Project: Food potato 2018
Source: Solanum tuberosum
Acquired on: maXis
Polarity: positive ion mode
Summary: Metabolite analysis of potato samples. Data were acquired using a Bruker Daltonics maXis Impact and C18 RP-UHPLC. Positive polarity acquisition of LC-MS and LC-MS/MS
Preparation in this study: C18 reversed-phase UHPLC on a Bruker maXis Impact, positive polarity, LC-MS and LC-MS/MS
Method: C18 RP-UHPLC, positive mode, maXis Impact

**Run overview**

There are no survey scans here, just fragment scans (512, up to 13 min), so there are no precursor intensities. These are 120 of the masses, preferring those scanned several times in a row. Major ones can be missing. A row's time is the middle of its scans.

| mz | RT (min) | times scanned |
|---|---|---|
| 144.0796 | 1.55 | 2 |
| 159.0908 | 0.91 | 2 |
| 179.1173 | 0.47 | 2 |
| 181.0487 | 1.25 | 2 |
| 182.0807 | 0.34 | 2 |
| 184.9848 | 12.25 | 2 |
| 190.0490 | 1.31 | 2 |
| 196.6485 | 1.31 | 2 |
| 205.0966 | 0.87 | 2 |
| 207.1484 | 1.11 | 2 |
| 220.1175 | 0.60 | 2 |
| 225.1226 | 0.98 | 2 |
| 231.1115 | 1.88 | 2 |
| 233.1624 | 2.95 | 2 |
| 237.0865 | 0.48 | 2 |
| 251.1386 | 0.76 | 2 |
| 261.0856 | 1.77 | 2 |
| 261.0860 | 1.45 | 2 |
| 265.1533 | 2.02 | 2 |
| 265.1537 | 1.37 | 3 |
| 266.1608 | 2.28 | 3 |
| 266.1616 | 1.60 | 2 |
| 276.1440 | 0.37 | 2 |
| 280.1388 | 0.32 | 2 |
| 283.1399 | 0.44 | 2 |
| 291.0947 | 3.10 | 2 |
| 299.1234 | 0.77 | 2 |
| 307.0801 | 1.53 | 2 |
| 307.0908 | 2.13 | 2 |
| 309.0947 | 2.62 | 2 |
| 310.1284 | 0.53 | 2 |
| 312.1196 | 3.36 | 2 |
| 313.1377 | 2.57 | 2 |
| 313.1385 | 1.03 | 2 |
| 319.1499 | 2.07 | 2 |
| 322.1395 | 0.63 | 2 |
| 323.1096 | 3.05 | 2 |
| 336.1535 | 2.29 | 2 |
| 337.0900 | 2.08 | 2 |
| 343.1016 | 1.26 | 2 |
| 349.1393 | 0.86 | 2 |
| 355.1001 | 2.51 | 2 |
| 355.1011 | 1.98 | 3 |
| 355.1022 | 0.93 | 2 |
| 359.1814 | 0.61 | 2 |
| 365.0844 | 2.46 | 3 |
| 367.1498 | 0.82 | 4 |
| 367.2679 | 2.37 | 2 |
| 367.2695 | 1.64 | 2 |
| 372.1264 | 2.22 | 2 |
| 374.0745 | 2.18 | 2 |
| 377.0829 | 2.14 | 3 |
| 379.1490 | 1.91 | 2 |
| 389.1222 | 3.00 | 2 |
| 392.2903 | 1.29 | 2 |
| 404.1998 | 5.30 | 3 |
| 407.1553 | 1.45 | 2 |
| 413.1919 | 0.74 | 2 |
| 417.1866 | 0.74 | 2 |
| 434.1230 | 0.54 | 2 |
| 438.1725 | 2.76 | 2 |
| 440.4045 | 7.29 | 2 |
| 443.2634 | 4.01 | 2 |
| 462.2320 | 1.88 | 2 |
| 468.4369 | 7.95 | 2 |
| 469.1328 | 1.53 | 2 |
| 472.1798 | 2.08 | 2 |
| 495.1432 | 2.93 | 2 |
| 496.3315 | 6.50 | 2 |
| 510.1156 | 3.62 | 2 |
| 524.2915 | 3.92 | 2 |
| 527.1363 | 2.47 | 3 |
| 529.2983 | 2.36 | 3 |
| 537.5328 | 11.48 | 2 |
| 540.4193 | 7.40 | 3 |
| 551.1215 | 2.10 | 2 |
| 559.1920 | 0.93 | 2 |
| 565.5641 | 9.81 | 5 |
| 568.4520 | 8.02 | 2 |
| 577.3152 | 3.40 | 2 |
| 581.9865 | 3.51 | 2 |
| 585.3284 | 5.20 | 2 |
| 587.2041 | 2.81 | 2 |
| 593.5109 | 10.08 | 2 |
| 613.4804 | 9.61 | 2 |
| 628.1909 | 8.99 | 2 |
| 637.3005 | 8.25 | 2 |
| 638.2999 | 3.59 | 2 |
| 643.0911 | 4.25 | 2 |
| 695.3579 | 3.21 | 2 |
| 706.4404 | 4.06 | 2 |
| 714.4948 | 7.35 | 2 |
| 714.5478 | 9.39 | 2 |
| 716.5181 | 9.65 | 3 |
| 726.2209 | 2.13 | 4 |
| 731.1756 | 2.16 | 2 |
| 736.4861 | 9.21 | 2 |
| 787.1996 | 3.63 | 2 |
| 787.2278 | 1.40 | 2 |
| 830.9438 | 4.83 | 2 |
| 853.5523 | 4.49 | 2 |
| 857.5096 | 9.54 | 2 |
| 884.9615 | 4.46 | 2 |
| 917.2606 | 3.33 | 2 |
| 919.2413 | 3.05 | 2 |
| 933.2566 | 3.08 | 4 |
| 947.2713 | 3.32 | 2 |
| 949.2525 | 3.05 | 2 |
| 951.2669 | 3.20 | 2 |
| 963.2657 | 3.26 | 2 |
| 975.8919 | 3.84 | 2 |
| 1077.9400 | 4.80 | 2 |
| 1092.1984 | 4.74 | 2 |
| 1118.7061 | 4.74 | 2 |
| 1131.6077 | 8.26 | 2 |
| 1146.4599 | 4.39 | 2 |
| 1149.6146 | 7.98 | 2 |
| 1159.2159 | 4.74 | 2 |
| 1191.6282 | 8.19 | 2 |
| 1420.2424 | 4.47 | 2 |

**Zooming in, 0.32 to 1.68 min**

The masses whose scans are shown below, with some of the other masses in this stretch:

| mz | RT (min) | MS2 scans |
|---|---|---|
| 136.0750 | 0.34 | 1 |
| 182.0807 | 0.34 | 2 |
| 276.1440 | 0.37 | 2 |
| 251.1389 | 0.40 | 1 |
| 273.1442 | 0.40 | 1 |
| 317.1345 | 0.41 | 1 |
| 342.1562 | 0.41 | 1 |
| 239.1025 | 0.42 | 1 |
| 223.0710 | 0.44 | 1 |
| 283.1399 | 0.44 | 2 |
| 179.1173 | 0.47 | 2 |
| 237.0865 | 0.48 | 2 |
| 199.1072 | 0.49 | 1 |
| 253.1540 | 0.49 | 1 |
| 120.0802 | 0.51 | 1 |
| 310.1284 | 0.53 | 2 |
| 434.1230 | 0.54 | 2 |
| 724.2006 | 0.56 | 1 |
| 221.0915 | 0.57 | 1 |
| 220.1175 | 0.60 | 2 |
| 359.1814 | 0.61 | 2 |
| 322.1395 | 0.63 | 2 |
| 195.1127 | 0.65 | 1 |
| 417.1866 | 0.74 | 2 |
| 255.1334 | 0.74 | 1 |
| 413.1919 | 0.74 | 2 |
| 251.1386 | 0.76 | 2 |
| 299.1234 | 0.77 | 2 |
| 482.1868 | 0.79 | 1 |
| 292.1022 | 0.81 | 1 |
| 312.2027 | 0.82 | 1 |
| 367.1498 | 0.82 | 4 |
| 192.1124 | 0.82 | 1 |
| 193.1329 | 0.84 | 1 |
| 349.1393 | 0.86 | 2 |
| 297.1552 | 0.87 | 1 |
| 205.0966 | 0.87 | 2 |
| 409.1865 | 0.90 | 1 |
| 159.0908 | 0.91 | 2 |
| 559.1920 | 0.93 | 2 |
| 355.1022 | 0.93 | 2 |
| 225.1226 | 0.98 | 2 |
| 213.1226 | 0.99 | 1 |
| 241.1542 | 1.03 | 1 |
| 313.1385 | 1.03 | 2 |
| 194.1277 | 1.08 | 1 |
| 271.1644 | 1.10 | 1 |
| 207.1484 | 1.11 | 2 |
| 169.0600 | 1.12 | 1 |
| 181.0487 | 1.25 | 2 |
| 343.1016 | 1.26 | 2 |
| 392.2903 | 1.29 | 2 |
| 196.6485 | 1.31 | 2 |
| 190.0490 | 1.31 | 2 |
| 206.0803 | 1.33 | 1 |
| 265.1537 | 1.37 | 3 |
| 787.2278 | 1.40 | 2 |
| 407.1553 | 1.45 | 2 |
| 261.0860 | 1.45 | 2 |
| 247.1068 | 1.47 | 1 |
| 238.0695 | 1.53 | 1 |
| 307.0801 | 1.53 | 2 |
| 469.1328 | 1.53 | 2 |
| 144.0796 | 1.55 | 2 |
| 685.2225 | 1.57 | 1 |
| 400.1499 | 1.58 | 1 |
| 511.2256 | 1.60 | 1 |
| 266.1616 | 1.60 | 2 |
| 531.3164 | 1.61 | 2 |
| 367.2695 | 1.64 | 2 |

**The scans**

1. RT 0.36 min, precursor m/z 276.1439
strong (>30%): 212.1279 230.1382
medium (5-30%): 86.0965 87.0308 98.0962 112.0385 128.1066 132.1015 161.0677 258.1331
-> Ion formula C12H22NO6+; adduct and structure open.
Fragment ions:
  86.0965 C5H12N+
  98.0962 C6H12N+
  112.0385 C5H6NO2+
  128.1066 C7H14NO+
  132.1015 C6H14NO2+
  212.1279 C11H18NO3+ (CH2O2 + H2O lost)
  230.1382 C11H20NO4+ (CH2O2 lost)
  258.1331 C12H20NO5+ (H2O lost)
Possible structures for C12H23NO7 [M+H-H2O]+ (probability):
  0.18 CC(C)CC(NCC(=O)C(O)C(O)C(O)CO)C(=O)O
  0.16 CC(C)CC(NC(C=O)C(O)C(O)C(O)CO)C(=O)O
  0.66 other

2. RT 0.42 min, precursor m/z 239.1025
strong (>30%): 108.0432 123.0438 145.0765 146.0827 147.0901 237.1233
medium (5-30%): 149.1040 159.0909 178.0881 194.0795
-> Ion formula C11H15N2O4+; adduct and structure open.
Fragment ions:
  108.0432 C6H6NO+
  123.0438 C7H7O2+
  145.0765 C9H9N2+ (C2H6O4 lost)
  147.0901 C9H11N2+ (C2H4O4 lost)
  159.0909 C10H11N2+ (CH4O4 lost)
  194.0795 C10H12NO3+ (CH3NO lost)

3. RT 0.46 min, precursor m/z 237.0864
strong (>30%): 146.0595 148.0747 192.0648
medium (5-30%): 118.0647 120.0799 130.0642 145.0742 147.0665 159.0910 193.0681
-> C11H13N2O4+; most likely C11H12N2O4 as [M+H]+. No structure assigned.
Fragment ions:
  118.0647 C8H8N+
  120.0799 C8H10N+
  130.0642 C9H8N+
  145.0742 C9H9N2+ (C2H4O4 lost)
  146.0595 C9H8NO+ (C2H5NO3 lost)
  148.0747 C9H10NO+ (C2H3NO3 lost)
  159.0910 C10H11N2+ (CH2O4 lost)
  192.0648 C10H10NO3+ (CH3NO lost)

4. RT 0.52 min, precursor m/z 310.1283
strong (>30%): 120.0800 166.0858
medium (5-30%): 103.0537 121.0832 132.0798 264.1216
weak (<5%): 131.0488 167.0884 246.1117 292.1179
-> Ion formula C15H20NO6+; adduct and structure open.
Fragment ions:
  103.0537 C8H7+
  120.0800 C8H10N+
  131.0488 C9H7O+
  132.0798 C9H10N+
  166.0858 C9H12NO2+
  246.1117 C14H16NO3+ (CH2O2 + H2O lost)
  264.1216 C14H18NO4+ (CH2O2 lost)
  292.1179 C15H18NO5+ (H2O lost)

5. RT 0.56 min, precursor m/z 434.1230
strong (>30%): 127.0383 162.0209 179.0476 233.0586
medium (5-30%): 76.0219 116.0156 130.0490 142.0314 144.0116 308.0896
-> C16H24N3O9S+; most likely C16H23N3O9S as [M+H]+. No structure assigned.
Fragment ions:
  76.0219 C2H6NS+
  116.0156 C4H6NOS+
  127.0383 C6H7O3+
  130.0490 C5H8NO3+
  142.0314 C6H8NOS+
  162.0209 C5H8NO3S+
  308.0896 C10H18N3O6S+

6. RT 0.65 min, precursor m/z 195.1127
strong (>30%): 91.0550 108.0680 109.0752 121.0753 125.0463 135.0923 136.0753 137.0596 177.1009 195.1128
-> C10H15N2O2+; most likely C10H14N2O2 as [M+H]+. No structure assigned.
Fragment ions:
  91.0550 C7H7+
  109.0752 C6H9N2+ (C4H6O2 lost)
  121.0753 C7H9N2+ (C3H6O2 lost)
  135.0923 C8H11N2+ (C2H4O2 lost)
  136.0753 C8H10NO+ (C2H5NO lost)
  137.0596 C8H9O2+ (C2H6N2 lost)
  177.1009 C10H13N2O+ (H2O lost)
  195.1128 C10H15N2O2+ (precursor)

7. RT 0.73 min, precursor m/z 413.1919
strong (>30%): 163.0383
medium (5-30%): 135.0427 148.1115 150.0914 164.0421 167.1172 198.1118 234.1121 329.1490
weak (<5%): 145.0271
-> C19H29N2O8+; most likely C19H28N2O8 as [M+H]+. No structure assigned.
Fragment ions:
  135.0427 C8H7O2+
  148.1115 C10H14N+
  150.0914 C9H12NO+
  163.0383 C9H7O3+
  167.1172 C9H15N2O+
  198.1118 C10H16NO3+
  234.1121 C13H16NO3+
  329.1490 C18H21N2O4+
Possible structures for C19H28N2O8 [M+H]+ (probability):
  0.18 O=C(C=Cc1ccc(O)c(O)c1)NCCCCNCC(=O)C(O)C(O)C(O)CO (in silico)
  0.82 other

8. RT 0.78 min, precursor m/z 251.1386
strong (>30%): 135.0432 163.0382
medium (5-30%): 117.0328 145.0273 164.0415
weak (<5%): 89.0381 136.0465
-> [M+H]+ of C13H18N2O3, probably Caffeoyl putrescin, NCCCCNC(=O)C=Cc1ccc(O)c(O)c1. Likely class: Cinnamic acids and derivatives.
Fragment ions:
  89.0381 C7H5+
  117.0328 C8H5O+
  135.0432 C8H7O2+
  163.0382 C9H7O3+ caffeoyl acylium
Possible structures for C13H18N2O3 [M+H]+ (probability):
  0.88 Caffeoyl putrescin, NCCCCNC(=O)C=Cc1ccc(O)c(O)c1
  0.12 other

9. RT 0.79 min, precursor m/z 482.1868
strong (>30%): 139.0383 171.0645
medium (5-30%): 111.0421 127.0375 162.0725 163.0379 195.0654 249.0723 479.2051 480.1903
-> C19H32NO13+; most likely C19H28O13 as [M+NH4]+. No structure assigned.
Fragment ions:
  111.0421 C6H7O2+
  127.0375 C6H7O3+
  139.0383 C7H7O3+
  163.0379 C9H7O3+
  171.0645 C8H11O4+
  195.0654 C10H11O4+
  249.0723 C13H13O5+
Possible structures for C19H28O13 [M+NH4]+ (probability):
  0.15 COc1cc(OC2OC(COC3OCC(O)C(O)C3O)C(O)C(O)C2O)cc(OC)c1O (in silico)
  0.08 COc1cc(O)cc(OC)c1OC1OC(COC2OCC(O)C(O)C2O)C(O)C(O)C1O
  0.77 other

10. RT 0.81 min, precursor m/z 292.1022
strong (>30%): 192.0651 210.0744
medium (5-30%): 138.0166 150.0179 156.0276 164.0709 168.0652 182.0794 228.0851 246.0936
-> C11H18NO8+; most likely C11H17NO8 as [M+H]+. No structure assigned. Likely class: Carboxylic acids and derivatives.
Fragment ions:
  138.0166 C6H4NO3+
  150.0179 C7H4NO3+
  156.0276 C6H6NO4+
  164.0709 C9H10NO2+
  168.0652 C8H10NO3+
  182.0794 C9H12NO3+
  192.0651 C10H10NO3+
  210.0744 C10H12NO4+
  228.0851 C10H14NO5+ (CH2O2 + H2O lost)
  246.0936 C10H16NO6+ (CH2O2 lost)
Possible structures for C11H17NO8 [M+H]+ (probability):
  0.10 CC(C)C(NC(=O)CC(O)(CC(=O)O)C(=O)O)C(=O)O (in silico)
  0.08 CC(C)C(NC(=O)C(O)(CC(=O)O)CC(=O)O)C(=O)O (in silico)
  0.82 other

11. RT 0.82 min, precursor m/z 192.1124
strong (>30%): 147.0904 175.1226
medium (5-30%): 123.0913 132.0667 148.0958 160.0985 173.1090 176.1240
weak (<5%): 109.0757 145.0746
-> Ion formula probably C10H14N3O+.
Fragment ions:
  109.0757 C6H9N2+ (C4H5NO lost)
  123.0913 C7H11N2+ (C3H3NO lost)
  145.0746 C9H9N2+ (CH5NO lost)
  147.0904 C9H11N2+ (CH3NO lost)

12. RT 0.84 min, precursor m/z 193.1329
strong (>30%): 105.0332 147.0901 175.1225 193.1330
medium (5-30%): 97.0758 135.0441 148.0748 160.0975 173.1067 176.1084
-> C11H17N2O+; most likely C11H16N2O as [M+H]+. No structure assigned. Likely class: Benzene and substituted derivatives.
Fragment ions:
  97.0758 C5H9N2+ (C6H8O lost)
  105.0332 C7H5O+ (C4H12N2 lost)
  147.0901 C9H11N2+ (C2H6O lost)
  148.0748 C9H10NO+ (C2H7N lost)
  175.1225 C11H15N2+ (H2O lost)
  193.1330 C11H17N2O+ (precursor)
Possible structures for C11H16N2O [M+H]+ (probability):
  0.32 Aminobutyl benzamide, NCCCCNC(=O)c1ccccc1
  0.68 other

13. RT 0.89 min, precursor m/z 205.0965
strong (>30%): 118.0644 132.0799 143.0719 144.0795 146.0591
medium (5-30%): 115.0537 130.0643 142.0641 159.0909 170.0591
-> Neutral formula C11H12N2O2 ([M+H]+); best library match Tryptophan, SMILES NC(Cc1c[nH]c2ccccc12)C(=O)O.
Fragment ions:
  115.0537 C9H7+ (C2H6N2O2 lost)
  118.0644 C8H8N+ (C3H5NO2 lost)
  130.0643 C9H8N+ indolylmethyl (quinolinium)
  132.0799 C9H10N+ (C2H3NO2 lost)
  142.0641 C10H8N+ (CH5NO2 lost)
  144.0795 C10H10N+ (CH3NO2 lost)
  146.0591 C9H8NO+ (C2H5NO lost)
  159.0909 C10H11N2+ tryptophan immonium
  170.0591 C11H8NO+ (H2O + NH3 lost)

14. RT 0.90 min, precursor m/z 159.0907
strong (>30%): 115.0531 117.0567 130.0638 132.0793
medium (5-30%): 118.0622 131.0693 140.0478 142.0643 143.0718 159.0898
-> C10H11N2+; most likely C10H10N2 as [M+H]+. No structure assigned.
Fragment ions:
  115.0531 C9H7+ (CH4N2 lost)
  130.0638 C9H8N+ (CH3N lost)
  132.0793 C9H10N+ (HCN lost)
  142.0643 C10H8N+ (NH3 lost)
  159.0898 C10H11N2+ (precursor)
Possible structures for C10H10N2 [M+H]+ (probability):
  0.39 1,2,3,4-tetrahydropyrrolo[2,3-b]indole, c1ccc2c3c([nH]c2c1)NCC3
  0.10 3-(aziridin-2-yl)-1H-indole, c1ccc2c(C3CN3)c[nH]c2c1
  0.06 2-(1H-indol-3-yl)ethanimine, N=CCc1c[nH]c2ccccc12
  0.45 other

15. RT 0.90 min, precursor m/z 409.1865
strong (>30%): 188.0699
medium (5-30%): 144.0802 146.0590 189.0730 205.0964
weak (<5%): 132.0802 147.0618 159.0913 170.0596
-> Appears at about the same time as scan 13, and together they fit one molecule, C11H12N2O2, as [M+H]+ there and [2M+H]+ here. So this ion is probably C22H25N4O4+.
Fragment ions:
  144.0802 C10H10N+
  146.0590 C9H8NO+
  159.0913 C10H11N2+
  188.0699 C11H10NO2+
  205.0964 C11H13N2O2+

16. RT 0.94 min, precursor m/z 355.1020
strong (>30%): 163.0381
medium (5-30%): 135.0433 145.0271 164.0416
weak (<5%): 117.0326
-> C16H18O9, seen as [M+H]+. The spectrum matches Chlorogenic Acid, O=C(C=Cc1ccc(O)c(O)c1)OC1CC(O)(C(=O)O)CC(O)C1O (MSI level 2). The spectrum does not separate it from Cryptochlorogenic acid (O=C(C=Cc1ccc(O)c(O)c1)OC1C(O)CC(O)(C(=O)O)CC1O).
Fragment ions:
  117.0326 C8H5O+
  135.0433 C8H7O2+
  145.0271 C9H5O2+
  163.0381 C9H7O3+

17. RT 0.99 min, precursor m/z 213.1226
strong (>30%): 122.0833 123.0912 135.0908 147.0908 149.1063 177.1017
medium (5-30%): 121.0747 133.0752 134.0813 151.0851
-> C10H17N2O3+; most likely C10H16N2O3 as [M+H]+. No structure assigned. Likely class: Diazines.
Fragment ions:
  121.0747 C7H9N2+ (C3H8O3 lost)
  123.0912 C7H11N2+ (C3H6O3 lost)
  133.0752 C8H9N2+
  134.0813 C5H12NO3+ (C5H5N lost)
  135.0908 C8H11N2+ (C2H6O3 lost)
  147.0908 C9H11N2+
  149.1063 C9H13N2+ (CH2O2 + H2O lost)
  151.0851 C8H11N2O+ (C2H6O2 lost)
  177.1017 C10H13N2O+ (2 H2O lost)
Possible structures for C10H16N2O3 [M+H]+ (probability):
  0.13 4-(5,6-dimethylpyrazin-2-yl)butane-1,2,3-triol, Cc1ncc(CC(O)C(O)CO)nc1C
  0.06 Cc1cnc(C)c(CC(O)C(O)CO)n1 (in silico)
  0.03 Cc1cnc(CC(O)C(O)CO)c(C)n1 (in silico)
  0.78 other

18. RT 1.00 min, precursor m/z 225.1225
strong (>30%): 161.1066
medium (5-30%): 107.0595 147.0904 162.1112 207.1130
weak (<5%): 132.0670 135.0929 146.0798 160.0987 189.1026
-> C11H17N2O3+; most likely C11H16N2O3 as [M+H]+. No structure assigned.
Fragment ions:
  107.0595 C6H7N2+
  147.0904 C9H11N2+ (C2H6O3 lost)
  161.1066 C10H13N2+ (CH2O2 + H2O lost)
  207.1130 C11H15N2O2+ (H2O lost)

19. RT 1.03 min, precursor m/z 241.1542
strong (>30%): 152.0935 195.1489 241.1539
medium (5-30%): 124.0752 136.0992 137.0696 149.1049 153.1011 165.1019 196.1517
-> C12H21N2O3+; most likely C12H20N2O3 as [M+H]+. No structure assigned.
Fragment ions:
  124.0752 C7H10NO+
  137.0696 C7H9N2O+
  149.1049 C9H13N2+ (C3H8O3 lost)
  153.1011 C8H13N2O+ (C4H8O2 lost)
  165.1019 C9H13N2O+ (C3H8O2 lost)
  195.1489 C11H19N2O+ (CH2O2 lost)
  241.1539 C12H21N2O3+ (precursor)

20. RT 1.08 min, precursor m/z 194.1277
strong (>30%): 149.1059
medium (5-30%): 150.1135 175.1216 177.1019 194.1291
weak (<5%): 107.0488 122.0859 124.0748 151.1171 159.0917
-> Ion formula probably C10H16N3O+.
Fragment ions:
  124.0748 C7H10NO+ (C3H6N2 lost)
  149.1059 C9H13N2+ (CH3NO lost)
  177.1019 C10H13N2O+ (NH3 lost)
  194.1291 C10H16N3O+ (precursor)

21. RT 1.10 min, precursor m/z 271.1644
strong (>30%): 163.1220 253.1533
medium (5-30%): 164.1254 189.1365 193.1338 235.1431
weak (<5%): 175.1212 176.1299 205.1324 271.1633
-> Ion C13H23N2O4+; neutral C13H22N2O4, RDBE 4; structure open.
Fragment ions:
  163.1220 C10H15N2+
  189.1365 C12H17N2+
  193.1338 C11H17N2O+ (C2H6O3 lost)
  235.1431 C13H19N2O2+ (2 H2O lost)
  253.1533 C13H21N2O3+ (H2O lost)
  271.1633 C13H23N2O4+ (precursor)

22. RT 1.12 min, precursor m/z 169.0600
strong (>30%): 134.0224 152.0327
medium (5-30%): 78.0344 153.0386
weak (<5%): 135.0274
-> Ion formula C7H9N2O3+; adduct and structure open.
Fragment ions:
  78.0344 C5H4N+ (C2H5NO3 lost)
  134.0224 C7H4NO2+ (H2O + NH3 lost)
  152.0327 C7H6NO3+ (NH3 lost)
Possible structures for C7H8N2O3 [M+H]+ (probability):
  0.16 3-hydrazinyl-4-hydroxybenzoic acid, NNc1cc(C(=O)O)ccc1O
  0.05 5-hydrazinyl-2-hydroxybenzoic acid, NNc1ccc(O)c(C(=O)O)c1
  0.04 NNc1c(O)cccc1C(=O)O (in silico)
  0.04 3-hydrazinyl-2-hydroxybenzoic acid, NNc1cccc(C(=O)O)c1O
  0.71 other

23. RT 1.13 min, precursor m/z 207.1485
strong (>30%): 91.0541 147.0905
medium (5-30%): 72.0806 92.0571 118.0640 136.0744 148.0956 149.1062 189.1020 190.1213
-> C12H19N2O+; most likely C12H18N2O as [M+H]+. No structure assigned.
Fragment ions:
  72.0806 C4H10N+
  91.0541 C7H7+
  118.0640 C8H8N+ (C4H11NO lost)
  136.0744 C8H10NO+ (C4H9N lost)
  147.0905 C9H11N2+ (C3H8O lost)
  149.1062 C9H13N2+ (C3H6O lost)
  190.1213 C12H16NO+ (NH3 lost)
Possible structures for C12H18N2O [M+H]+ (probability):
  0.17 N-(4-aminobutyl)-2-phenylacetamide, NCCCCNC(=O)Cc1ccccc1 (in silico)
  0.83 other

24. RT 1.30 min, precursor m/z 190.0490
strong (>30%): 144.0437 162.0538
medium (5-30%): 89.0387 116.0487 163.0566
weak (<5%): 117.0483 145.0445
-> C10H7NO3, seen as [M+H]+. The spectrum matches Kynurenic acid, O=C(O)c1cc(=O)c2ccccc2[nH]1 (MSI level 2). The spectrum does not separate it from 1-oxo-1,2-dihydroisoquinoline-3-carboxylic acid (O=C(O)c1cc2ccccc2c(=O)[nH]1).
Fragment ions:
  89.0387 C7H5+
  116.0487 C8H6N+ (C2H2O3 lost)
  144.0437 C9H6NO+ (CH2O2 lost)
  162.0538 C9H8NO2+ (CO lost)

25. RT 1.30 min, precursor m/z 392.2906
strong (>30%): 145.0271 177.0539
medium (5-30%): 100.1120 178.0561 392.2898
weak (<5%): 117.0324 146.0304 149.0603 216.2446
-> C22H38N3O3+; most likely C22H37N3O3 as [M+H]+. No structure assigned.
Fragment ions:
  100.1120 C6H14N+
  145.0271 C9H5O2+
  177.0539 C10H9O3+
  392.2898 C22H38N3O3+ (precursor)
Possible structures for C22H37N3O3 [M+H]+ (probability):
  0.21 COc1cc(C=CC(=O)N(CCCCN(C)C)CCCCN(C)C)ccc1O (in silico)
  0.79 other

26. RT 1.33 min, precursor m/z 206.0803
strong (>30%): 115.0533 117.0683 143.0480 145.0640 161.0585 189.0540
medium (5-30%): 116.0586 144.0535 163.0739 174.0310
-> Ion formula C11H12NO3+; adduct and structure open.
Fragment ions:
  115.0533 C9H7+ (C2H5NO3 lost)
  117.0683 C9H9+ (C2H3NO3 lost)
  143.0480 C10H7O+ (CH5NO2 lost)
  145.0640 C10H9O+ (CH3NO2 lost)
  161.0585 C10H9O2+ (CH3NO lost)
  163.0739 C10H11O2+ (HNCO lost)
  189.0540 C11H9O3+ (NH3 lost)

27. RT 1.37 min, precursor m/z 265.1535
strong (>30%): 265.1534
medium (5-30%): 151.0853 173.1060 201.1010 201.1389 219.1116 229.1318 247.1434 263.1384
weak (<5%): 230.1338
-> C14H21N2O3+; most likely C14H20N2O3 as [M+H]+. No structure assigned.
Fragment ions:
  151.0853 C8H11N2O+
  173.1060 C11H13N2+ (C3H8O3 lost)
  201.1010 C12H13N2O+
  201.1389 C13H17N2+ (CH2O2 + H2O lost)
  219.1116 C12H15N2O2+ (C2H6O lost)
  229.1318 C14H17N2O+ (2 H2O lost)
  247.1434 C14H19N2O2+ (H2O lost)
  265.1534 C14H21N2O3+ (precursor)

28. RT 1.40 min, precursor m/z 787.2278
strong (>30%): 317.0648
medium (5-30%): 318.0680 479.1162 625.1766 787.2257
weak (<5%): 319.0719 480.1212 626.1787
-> Ion formula C34H43O21+; adduct and structure open.
Fragment ions:
  317.0648 C16H13O7+
  787.2257 C34H43O21+ (precursor)
Possible structures (probability):
  0.12 COc1cc(-c2oc3cc(OC4OC(COC5OC(C)C(O)C(O)C5O)C(O)C(O)C4O)cc(O)c3c(=O)c2OC2OC(CO)C(O)C(O)C2O)ccc1O as [M+H]+
  0.08 COc1cc(-c2oc3cc(OC4OC(CO)C(O)C(O)C4O)cc(O)c3c(=O)c2OC2OC(COC3OC(C)C(O)C(O)C3O)C(O)C(O)C2O)ccc1O as [M+H]+
  0.07 COc1ccc(-c2oc3cc(OC4OC(CO)C(O)C(O)C4O)cc(O)c3c(=O)c2OC2OC(COC3OC(C)C(O)C(O)C3O)C(O)C(O)C2O)cc1O as [M+H]+
  0.07 COc1cc(-c2[o+]c3cc(O)cc(OC4OC(CO)C(O)C(O)C4O)c3cc2OC2OC(COC3OC(C)C(O)C(O)C3O)C(O)C(O)C2O)cc(O)c1O as [M]+
  0.66 other

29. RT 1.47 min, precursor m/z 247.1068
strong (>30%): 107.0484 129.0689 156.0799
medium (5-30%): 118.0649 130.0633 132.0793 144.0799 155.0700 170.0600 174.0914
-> C13H15N2O3+; most likely C13H14N2O3 as [M+H]+. No structure assigned.
Fragment ions:
  107.0484 C7H7O+
  118.0649 C8H8N+
  129.0689 C10H9+
  130.0633 C9H8N+
  132.0793 C9H10N+
  144.0799 C10H10N+
  155.0700 C8H11O3+ (C5H4N2 lost)
  156.0799 C11H10N+ (C2H5NO3 lost)
  170.0600 C11H8NO+ (C2H7NO2 lost)
  174.0914 C11H12NO+ (C2H3NO2 lost)
Possible structures for C13H14N2O3 [M+H]+ (probability):
  0.38 O=C(O)C1Cc2c([nH]c3ccccc23)C(CO)N1
  0.04 3-(2-acetyl-1H-indol-3-yl)-2-aminopropanoic acid, CC(=O)c1[nH]c2ccccc2c1CC(N)C(=O)O
  0.03 3-(3-acetylindol-3-yl)-2-aminopropanoic acid, CC(=O)C1(CC(N)C(=O)O)C=Nc2ccccc21
  0.55 other

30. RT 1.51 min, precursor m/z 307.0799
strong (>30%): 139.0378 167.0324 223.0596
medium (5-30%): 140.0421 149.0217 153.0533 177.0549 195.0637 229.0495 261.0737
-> C15H15O7+; most likely C15H14O7 as [M+H]+. No structure assigned.
Fragment ions:
  139.0378 C7H7O3+
  149.0217 C8H5O3+
  153.0533 C8H9O3+
  167.0324 C8H7O4+
  177.0549 C10H9O3+
  195.0637 C10H11O4+
  223.0596 C11H11O5+ (C4H4O2 lost)
  229.0495 C13H9O4+ (C2H6O3 lost)
  261.0737 C14H13O5+ (CH2O2 lost)
Possible structures for C15H14O7 [M+H]+ (probability):
  0.07 COC(=O)c1cc(CC(=O)c2c(O)cc(O)cc2O)c(C)o1
  0.05 Epigallocatechin, Oc1cc(O)c2c(c1)OC(c1cc(O)c(O)c(O)c1)C(O)C2
  0.88 other

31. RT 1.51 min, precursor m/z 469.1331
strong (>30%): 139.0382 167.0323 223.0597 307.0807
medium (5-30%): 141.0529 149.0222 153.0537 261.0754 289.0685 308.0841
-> C21H25O12+; most likely C21H24O12 as [M+H]+. No structure assigned.
Fragment ions:
  139.0382 C7H7O3+
  141.0529 C7H9O3+
  149.0222 C8H5O3+
  153.0537 C8H9O3+
  167.0323 C8H7O4+
  223.0597 C11H11O5+
  261.0754 C14H13O5+
  289.0685 C15H13O6+
  307.0807 C15H15O7+

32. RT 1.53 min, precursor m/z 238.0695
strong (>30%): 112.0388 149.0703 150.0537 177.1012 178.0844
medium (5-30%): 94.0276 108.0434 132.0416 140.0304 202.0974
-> Ion formula probably C11H12NO5+.
Fragment ions:
  94.0276 C5H4NO+
  108.0434 C6H6NO+
  112.0388 C5H6NO2+
  150.0537 C8H8NO2+ (C3H4O3 lost)

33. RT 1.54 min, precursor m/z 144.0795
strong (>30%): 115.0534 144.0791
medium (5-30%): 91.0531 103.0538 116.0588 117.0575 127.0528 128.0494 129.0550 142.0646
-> Ion formula C10H10N+; adduct and structure open. Likely class: Indoles and derivatives.
Fragment ions:
  91.0531 C7H7+ (C3H3N lost)
  103.0538 C8H7+ (C2H3N lost)
  115.0534 C9H7+ (CH3N lost)
  127.0528 C10H7+ (NH3 lost)
  128.0494 C9H6N+ (CH4 lost)
  144.0791 C10H10N+ (precursor)

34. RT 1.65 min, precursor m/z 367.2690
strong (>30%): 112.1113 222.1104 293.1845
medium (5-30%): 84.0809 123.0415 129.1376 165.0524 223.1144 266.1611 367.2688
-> Ion formula C19H35N4O3+; adduct and structure open.
Fragment ions:
  84.0809 C5H10N+
  112.1113 C7H14N+
  129.1376 C7H17N2+
  165.0524 C9H9O3+
  222.1104 C12H16NO3+
  293.1845 C16H25N2O3+ (C3H10N2 lost)
  367.2688 C19H35N4O3+ (precursor)

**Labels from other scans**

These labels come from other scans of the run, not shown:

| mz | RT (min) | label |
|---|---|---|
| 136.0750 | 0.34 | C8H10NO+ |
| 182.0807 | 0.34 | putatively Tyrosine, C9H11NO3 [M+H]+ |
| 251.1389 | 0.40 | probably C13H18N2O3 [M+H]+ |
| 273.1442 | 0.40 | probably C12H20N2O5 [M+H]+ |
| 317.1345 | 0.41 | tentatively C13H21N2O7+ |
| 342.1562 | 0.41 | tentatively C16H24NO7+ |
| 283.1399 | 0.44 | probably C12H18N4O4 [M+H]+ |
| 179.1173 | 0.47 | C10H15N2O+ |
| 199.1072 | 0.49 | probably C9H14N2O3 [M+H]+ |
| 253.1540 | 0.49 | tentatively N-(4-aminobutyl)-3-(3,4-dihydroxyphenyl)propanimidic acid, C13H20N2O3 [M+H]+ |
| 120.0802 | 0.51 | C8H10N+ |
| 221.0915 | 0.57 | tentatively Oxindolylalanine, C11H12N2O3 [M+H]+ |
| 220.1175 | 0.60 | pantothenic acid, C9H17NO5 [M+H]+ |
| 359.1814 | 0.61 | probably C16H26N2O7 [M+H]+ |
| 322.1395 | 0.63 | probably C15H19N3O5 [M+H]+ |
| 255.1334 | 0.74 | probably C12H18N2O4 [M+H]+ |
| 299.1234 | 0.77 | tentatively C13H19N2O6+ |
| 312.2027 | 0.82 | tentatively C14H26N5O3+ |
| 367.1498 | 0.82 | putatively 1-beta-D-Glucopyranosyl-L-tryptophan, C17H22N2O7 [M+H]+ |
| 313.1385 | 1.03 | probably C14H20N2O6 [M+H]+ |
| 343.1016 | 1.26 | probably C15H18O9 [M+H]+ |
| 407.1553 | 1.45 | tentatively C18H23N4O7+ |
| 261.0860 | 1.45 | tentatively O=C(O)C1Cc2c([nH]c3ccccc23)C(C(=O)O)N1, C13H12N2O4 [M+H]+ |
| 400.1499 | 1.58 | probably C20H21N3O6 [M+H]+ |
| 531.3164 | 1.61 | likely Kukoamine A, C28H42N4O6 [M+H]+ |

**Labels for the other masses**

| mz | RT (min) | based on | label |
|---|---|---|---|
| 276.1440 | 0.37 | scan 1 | C12H22NO6+ |
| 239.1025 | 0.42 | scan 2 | C11H15N2O4+ |
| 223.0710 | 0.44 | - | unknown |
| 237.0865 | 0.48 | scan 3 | probably C11H12N2O4 [M+H]+ |
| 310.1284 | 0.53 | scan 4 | C15H20NO6+ |
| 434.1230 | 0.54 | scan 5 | probably C16H23N3O9S [M+H]+ |
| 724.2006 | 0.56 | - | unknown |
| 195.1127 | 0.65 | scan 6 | probably C10H14N2O2 [M+H]+ |
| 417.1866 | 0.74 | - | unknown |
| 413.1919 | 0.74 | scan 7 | probably C19H28N2O8 [M+H]+ |
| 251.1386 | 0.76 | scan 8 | likely Caffeoyl putrescin, C13H18N2O3 [M+H]+ |
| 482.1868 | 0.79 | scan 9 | probably C19H28O13 [M+NH4]+ |
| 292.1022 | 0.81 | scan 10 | probably C11H17NO8 [M+H]+ |
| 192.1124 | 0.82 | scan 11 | tentatively C10H14N3O+ |
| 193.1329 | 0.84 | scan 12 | probably C11H16N2O [M+H]+ |
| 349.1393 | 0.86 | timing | probably [M+H-H2O]+ of the molecule that gives 367.1498 (putatively 1-beta-D-Glucopyranosyl-L-tryptophan) |
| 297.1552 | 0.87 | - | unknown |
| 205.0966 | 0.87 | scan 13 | putatively Tryptophan, C11H12N2O2 [M+H]+ |
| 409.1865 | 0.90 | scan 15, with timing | probably [2M+H]+ of the molecule that gives 205.0966 (putatively Tryptophan) |
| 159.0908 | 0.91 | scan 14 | probably C10H10N2 [M+H]+ |
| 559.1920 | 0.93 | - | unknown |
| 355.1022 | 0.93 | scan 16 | putatively Chlorogenic Acid or an isomer, C16H18O9 [M+H]+ |
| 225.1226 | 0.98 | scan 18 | probably C11H16N2O3 [M+H]+ |
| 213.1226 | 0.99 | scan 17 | probably C10H16N2O3 [M+H]+ |
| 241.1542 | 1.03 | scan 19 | probably C12H20N2O3 [M+H]+ |
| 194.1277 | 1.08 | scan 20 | tentatively C10H16N3O+ |
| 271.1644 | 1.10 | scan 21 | C13H23N2O4+ |
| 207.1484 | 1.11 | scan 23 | probably C12H18N2O [M+H]+ |
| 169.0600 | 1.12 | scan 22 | C7H9N2O3+ |
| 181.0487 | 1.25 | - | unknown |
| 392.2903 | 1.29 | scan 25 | probably C22H37N3O3 [M+H]+ |
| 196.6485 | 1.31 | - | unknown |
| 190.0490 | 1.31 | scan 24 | putatively Kynurenic acid or an isomer, C10H7NO3 [M+H]+ |
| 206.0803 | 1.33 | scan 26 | C11H12NO3+ |
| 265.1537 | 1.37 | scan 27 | probably C14H20N2O3 [M+H]+ |
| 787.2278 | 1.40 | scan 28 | C34H43O21+ |
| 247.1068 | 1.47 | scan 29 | probably C13H14N2O3 [M+H]+ |
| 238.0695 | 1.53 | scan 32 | tentatively C11H12NO5+ |
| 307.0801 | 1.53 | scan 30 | probably C15H14O7 [M+H]+ |
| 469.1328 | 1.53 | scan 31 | probably C21H24O12 [M+H]+ |
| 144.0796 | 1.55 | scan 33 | C10H10N+ |
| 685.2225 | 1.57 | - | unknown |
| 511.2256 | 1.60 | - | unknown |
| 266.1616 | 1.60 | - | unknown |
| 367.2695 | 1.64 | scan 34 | C19H35N4O3+ |

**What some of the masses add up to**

- At 0.82 min, 2 masses probably come from one molecule, putatively 1-beta-D-Glucopyranosyl-L-tryptophan (C17H22N2O7): 367.1498 [M+H]+ and 349.1393 [M+H-H2O]+.
- At 0.87 min, 2 masses probably come from one molecule, putatively Tryptophan (C11H12N2O2): 205.0966 [M+H]+ and 409.1865 [2M+H]+.